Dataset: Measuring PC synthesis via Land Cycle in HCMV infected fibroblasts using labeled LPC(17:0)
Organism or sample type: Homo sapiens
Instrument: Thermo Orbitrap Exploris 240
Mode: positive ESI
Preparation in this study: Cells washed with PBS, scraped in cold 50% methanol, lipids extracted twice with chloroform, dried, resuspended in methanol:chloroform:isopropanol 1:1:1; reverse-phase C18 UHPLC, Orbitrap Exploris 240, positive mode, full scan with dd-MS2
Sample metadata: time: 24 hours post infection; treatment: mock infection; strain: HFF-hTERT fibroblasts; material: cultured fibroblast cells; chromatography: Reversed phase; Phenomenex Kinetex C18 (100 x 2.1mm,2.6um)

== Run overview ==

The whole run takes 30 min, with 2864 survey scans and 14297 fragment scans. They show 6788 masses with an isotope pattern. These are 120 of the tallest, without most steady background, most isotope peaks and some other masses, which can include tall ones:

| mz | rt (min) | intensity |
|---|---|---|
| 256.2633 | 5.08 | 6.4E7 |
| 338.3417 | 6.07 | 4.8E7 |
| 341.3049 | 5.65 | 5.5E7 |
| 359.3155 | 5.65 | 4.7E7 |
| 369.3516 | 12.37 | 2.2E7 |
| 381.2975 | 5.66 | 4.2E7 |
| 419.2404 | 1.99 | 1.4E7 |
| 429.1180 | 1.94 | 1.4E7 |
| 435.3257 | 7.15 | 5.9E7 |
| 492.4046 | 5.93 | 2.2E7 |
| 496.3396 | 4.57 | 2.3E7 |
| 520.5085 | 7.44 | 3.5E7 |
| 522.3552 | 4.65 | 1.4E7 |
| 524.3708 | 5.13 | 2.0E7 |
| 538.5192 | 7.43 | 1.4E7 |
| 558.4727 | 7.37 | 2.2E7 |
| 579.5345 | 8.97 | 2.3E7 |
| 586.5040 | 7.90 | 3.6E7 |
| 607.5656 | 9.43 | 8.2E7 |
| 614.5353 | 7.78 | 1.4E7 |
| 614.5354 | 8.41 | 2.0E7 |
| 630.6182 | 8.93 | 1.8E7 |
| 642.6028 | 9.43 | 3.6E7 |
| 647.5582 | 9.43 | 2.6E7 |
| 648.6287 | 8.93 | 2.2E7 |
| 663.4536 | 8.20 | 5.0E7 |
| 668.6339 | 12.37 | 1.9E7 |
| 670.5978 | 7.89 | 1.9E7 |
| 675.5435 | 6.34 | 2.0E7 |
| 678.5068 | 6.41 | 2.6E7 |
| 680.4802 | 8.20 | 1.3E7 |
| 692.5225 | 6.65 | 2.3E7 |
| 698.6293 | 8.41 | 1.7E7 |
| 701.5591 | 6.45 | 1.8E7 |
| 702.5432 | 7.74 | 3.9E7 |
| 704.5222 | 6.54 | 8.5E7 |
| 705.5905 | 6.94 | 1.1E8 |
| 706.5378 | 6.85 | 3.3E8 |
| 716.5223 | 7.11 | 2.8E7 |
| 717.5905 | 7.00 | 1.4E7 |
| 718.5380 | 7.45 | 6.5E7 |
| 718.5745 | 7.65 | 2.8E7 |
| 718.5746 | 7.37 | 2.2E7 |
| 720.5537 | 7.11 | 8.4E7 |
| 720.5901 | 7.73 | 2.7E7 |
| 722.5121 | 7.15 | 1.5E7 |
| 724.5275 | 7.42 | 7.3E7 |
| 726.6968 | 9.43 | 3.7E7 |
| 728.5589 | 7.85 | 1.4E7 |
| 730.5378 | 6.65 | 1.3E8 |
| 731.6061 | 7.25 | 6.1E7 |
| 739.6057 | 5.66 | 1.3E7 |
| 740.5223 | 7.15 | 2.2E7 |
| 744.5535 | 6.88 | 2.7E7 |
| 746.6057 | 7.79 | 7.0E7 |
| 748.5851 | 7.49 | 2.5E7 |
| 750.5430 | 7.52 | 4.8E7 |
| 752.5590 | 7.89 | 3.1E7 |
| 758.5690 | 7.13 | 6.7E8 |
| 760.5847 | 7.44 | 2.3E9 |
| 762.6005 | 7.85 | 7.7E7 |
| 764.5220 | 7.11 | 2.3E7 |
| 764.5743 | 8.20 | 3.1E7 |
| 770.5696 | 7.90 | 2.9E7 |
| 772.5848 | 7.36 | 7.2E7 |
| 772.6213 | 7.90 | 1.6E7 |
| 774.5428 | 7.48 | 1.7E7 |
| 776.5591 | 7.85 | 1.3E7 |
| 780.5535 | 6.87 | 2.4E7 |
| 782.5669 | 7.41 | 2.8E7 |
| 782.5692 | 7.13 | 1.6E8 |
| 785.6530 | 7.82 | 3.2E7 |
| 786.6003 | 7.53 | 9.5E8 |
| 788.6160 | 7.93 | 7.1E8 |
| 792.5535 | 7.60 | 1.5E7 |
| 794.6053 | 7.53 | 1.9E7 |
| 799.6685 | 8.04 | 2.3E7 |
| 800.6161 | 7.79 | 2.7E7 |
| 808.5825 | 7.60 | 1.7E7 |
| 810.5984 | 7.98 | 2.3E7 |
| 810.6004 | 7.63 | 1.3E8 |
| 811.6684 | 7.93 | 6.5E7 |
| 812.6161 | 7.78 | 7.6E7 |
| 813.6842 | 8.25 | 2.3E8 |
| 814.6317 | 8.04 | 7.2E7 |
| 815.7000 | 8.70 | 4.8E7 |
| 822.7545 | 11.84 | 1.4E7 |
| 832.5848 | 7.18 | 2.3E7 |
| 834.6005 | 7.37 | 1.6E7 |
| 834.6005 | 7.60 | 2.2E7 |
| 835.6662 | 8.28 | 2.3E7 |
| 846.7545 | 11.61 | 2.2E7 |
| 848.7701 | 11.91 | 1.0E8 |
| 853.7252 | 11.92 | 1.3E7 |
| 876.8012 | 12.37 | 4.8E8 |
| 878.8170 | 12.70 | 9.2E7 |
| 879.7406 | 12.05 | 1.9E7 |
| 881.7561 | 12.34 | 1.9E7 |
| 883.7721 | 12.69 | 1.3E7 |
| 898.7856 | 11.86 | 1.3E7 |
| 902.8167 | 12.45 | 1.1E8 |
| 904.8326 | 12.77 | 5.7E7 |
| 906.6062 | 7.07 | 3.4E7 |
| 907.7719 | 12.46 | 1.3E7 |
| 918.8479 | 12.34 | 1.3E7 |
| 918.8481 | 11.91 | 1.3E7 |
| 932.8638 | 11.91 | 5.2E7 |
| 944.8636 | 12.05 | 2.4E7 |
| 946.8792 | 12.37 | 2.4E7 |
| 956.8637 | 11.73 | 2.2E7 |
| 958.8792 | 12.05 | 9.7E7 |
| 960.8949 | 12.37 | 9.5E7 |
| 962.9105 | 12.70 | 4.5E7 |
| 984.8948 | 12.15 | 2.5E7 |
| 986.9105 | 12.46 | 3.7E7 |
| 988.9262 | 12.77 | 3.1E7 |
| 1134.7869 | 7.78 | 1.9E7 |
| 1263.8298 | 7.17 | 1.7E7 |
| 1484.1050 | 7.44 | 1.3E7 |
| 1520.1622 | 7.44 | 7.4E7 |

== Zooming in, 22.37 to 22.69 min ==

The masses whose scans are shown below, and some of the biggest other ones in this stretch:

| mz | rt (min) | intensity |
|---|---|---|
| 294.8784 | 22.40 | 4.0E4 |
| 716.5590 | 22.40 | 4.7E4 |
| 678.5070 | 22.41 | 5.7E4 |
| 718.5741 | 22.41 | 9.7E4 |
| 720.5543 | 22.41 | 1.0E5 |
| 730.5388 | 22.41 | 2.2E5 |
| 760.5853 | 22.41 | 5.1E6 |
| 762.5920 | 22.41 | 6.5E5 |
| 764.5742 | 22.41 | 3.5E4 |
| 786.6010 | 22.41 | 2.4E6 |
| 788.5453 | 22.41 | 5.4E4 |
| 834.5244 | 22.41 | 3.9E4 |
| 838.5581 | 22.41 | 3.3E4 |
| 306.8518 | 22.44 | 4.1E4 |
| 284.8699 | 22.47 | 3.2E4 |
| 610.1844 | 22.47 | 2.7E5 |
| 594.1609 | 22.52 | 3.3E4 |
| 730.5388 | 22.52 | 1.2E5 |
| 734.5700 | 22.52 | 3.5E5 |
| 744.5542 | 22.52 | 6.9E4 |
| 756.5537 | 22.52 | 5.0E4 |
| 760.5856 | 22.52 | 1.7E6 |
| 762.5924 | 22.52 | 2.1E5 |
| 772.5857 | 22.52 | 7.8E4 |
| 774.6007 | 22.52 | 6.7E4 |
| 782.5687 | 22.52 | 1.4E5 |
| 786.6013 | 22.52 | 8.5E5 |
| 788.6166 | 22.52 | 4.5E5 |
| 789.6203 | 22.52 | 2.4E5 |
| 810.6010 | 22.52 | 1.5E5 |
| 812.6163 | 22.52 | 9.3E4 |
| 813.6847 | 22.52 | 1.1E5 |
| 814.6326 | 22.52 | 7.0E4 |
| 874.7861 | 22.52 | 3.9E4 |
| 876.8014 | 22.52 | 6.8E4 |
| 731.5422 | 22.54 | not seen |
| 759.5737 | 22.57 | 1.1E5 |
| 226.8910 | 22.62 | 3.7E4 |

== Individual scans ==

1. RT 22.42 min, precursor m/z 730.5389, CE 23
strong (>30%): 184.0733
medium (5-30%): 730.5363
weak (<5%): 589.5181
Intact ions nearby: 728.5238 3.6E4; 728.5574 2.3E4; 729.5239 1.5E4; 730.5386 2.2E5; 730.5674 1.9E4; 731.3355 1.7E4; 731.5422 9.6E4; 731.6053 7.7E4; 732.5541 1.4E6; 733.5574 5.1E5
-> Lipid: PC 32:2 (C40H76NO8P, [M+H]+). Sum composition; the individual chains are not resolved.
Assigned peaks: 184.0733 = C5H15NO4P+; 730.5363 = precursor

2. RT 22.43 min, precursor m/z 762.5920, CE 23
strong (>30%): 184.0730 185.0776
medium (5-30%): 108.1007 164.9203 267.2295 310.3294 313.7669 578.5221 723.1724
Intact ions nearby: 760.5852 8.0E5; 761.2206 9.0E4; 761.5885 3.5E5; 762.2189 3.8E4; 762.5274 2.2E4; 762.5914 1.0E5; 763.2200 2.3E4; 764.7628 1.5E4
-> Best ion formula, uncertain: C42H83NO8P+. What was isolated is the M+2 isotope of that ion.

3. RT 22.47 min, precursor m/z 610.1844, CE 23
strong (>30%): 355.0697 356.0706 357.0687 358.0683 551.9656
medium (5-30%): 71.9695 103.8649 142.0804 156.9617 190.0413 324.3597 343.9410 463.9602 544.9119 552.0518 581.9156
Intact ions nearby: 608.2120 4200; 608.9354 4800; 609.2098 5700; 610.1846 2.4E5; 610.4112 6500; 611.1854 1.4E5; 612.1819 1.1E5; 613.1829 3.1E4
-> Reads as siloxane background ion. A better scan would help confirm this. (p = 0.93)

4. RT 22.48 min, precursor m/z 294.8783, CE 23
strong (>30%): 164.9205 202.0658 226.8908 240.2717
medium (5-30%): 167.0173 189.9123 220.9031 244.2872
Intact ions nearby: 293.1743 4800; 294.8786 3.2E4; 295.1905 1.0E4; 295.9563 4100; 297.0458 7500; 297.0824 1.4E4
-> Reads as inorganic or metal-containing ion. A better scan would help confirm this. (p = 0.78)

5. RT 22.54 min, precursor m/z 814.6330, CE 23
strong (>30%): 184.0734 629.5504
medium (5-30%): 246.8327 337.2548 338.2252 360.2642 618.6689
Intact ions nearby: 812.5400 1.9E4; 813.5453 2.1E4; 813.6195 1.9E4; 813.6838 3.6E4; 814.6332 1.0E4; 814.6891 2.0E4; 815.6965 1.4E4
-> Likely formula C46H88NO8P ([M+H]+, ion C46H89NO8P+). (p = 0.84) Likely class: Glycerophospholipids. A better scan would help confirm this. The spectrum may be mixed.
Assigned peaks: 184.0734 = C5H15NO4P+; 629.5504 = C41H73O4+

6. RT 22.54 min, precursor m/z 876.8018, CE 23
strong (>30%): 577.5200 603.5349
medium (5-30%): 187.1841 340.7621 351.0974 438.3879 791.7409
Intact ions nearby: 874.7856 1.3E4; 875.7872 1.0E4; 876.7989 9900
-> Lipid: TG 52:2 (C55H102O6, [M+NH4]+).
Assigned peaks: 577.5200 = C37H69O4+; 603.5349 = C39H71O4+

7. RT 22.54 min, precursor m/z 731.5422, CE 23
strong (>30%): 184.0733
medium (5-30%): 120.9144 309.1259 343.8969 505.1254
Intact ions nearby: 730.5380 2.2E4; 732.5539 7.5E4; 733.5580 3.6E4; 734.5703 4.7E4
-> Likely the lipid PC 32:2 (C40H76NO8P, [M+H]+). What was isolated is the M+1 isotope of that ion. (p = 0.74)

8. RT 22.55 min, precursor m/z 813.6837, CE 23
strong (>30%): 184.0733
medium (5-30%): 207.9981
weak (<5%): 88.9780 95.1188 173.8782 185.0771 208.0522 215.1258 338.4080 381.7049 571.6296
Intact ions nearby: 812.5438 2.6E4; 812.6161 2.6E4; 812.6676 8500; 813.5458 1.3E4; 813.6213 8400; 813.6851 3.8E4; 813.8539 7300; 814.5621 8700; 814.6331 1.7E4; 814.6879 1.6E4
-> Fragments are those of a sphingomyelin. Mass fits SM 42:2;O2, C47H93N2O6P, as [M+H]+.
Assigned peaks: 184.0733 = C5H15NO4P+

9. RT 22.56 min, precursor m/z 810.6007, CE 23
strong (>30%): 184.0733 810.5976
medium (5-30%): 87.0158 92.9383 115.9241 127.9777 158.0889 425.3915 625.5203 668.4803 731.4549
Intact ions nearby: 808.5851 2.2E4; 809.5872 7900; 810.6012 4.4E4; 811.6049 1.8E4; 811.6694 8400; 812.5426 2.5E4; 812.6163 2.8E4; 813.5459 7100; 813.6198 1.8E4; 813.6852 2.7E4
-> Likely formula C46H84NO8P ([M+H]+, ion C46H85NO8P+). (p = 0.82). Likely class: Glycerophospholipids.
Assigned peaks: 184.0733 = C5H15NO4P+; 625.5203 = C41H69O4+; 810.5976 = precursor

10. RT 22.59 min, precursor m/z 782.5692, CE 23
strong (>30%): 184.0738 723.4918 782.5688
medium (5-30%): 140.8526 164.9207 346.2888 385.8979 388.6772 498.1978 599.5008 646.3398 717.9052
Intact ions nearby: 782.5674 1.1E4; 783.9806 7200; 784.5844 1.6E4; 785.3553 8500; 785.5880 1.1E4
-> Composition C42H82NNaO8P+; not identified further. (p = 0.90). Likely class: Glycerophospholipids. Another ion of the same compound would help confirm this.
Assigned peaks: 599.5008 = C37H68NaO4+ (loss of C5H14NO4P); 723.4918 = C39H73NaO8P+ (loss of C3H9N); 782.5688 = precursor

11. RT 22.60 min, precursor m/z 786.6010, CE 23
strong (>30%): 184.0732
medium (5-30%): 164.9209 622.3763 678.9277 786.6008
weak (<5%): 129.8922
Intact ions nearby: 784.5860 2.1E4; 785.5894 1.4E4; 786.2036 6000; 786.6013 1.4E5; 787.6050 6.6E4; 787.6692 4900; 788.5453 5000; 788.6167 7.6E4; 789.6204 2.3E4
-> Level 3: PC 36:2 | C44H84NO8P | [M+H]+.
Assigned peaks: 184.0732 = C5H15NO4P+; 786.6008 = precursor

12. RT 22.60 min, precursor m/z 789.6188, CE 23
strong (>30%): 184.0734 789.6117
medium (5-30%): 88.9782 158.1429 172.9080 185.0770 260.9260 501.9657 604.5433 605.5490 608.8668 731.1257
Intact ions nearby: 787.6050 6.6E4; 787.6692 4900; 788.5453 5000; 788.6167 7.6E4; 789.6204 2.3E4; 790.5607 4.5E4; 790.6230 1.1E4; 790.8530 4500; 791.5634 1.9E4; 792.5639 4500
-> Likely the lipid PC 36:1 (C44H86NO8P, [M+H]+). What was isolated is the M+1 isotope of that ion. (p = 0.79)

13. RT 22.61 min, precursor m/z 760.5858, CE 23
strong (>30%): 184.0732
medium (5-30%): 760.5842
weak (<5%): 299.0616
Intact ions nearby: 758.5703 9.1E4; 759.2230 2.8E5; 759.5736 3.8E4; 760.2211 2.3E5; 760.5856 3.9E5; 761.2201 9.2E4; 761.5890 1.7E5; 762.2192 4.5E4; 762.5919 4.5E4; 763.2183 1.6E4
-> phosphatidylcholine; PC 34:1; C42H82NO8P; [M+H]+.
Assigned peaks: 184.0732 = C5H15NO4P+; 760.5842 = precursor

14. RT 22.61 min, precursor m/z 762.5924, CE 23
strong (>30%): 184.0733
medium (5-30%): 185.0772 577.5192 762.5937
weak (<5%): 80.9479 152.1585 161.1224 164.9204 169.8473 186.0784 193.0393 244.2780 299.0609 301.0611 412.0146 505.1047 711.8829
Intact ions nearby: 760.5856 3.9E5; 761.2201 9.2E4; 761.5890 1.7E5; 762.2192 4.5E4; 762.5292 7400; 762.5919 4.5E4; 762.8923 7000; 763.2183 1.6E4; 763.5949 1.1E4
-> Likely the lipid PC 34:1 (C42H82NO8P, [M+H]+). What was isolated is the M+2 isotope of that ion. (p = 0.85) The spectrum may be mixed.

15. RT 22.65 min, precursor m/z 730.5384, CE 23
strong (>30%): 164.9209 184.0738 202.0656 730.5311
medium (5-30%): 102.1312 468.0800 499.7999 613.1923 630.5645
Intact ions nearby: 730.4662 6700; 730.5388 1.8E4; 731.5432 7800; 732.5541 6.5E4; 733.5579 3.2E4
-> Fragments are those of a phosphatidylcholine. Mass fits PC 32:2, C40H76NO8P, as [M+H]+.
Assigned peaks: 184.0738 = C5H15NO4P+; 202.0656 = C15H8N+; 730.5311 = precursor

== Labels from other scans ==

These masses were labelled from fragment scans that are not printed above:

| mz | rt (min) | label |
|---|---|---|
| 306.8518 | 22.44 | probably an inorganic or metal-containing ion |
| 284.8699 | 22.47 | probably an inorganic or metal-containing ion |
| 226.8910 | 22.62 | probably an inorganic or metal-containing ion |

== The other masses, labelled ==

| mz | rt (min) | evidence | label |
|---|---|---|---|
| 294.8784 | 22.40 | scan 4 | probably an inorganic or metal-containing ion |
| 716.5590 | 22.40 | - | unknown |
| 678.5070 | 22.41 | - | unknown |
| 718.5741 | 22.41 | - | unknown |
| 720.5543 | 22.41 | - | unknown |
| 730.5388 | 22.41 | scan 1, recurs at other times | PC 32:2, C40H76NO8P [M+H]+ (perhaps background, or a peak's tail) |
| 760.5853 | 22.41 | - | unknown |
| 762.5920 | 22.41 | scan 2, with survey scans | probably an isotope peak of 760.5853 |
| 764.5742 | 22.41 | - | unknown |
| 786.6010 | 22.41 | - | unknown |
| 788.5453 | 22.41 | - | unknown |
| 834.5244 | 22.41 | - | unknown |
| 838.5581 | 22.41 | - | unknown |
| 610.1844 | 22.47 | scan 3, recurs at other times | probably a siloxane background ion (perhaps background, or a peak's tail) |
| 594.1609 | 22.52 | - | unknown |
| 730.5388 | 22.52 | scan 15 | PC 32:2, C40H76NO8P [M+H]+ |
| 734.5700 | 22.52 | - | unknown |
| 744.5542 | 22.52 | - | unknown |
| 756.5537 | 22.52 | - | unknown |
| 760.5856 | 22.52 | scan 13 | PC 34:1, C42H82NO8P [M+H]+ |
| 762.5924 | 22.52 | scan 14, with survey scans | probably an isotope peak of 760.5856 |
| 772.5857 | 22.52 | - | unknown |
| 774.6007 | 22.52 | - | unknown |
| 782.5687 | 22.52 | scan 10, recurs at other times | probably C42H82NNaO8P+ (perhaps background, or a peak's tail) |
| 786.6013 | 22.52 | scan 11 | PC 36:2, C44H84NO8P [M+H]+ |
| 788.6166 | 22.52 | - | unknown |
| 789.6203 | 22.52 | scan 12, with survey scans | probably an isotope peak of 788.6166 |
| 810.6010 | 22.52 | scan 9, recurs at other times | probably C46H84NO8P [M+H]+ (perhaps background, or a peak's tail) |
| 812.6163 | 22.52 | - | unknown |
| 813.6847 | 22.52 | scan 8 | SM 42:2;O2, C47H93N2O6P [M+H]+ |
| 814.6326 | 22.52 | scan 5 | probably C46H88NO8P [M+H]+ (the spectrum may be mixed) |
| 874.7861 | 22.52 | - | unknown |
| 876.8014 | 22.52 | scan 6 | TG 52:2, C55H102O6 [M+NH4]+ |
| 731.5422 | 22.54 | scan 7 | perhaps an isotope peak of C40H77NO8P+ (not in the survey scan, so doubtful) |
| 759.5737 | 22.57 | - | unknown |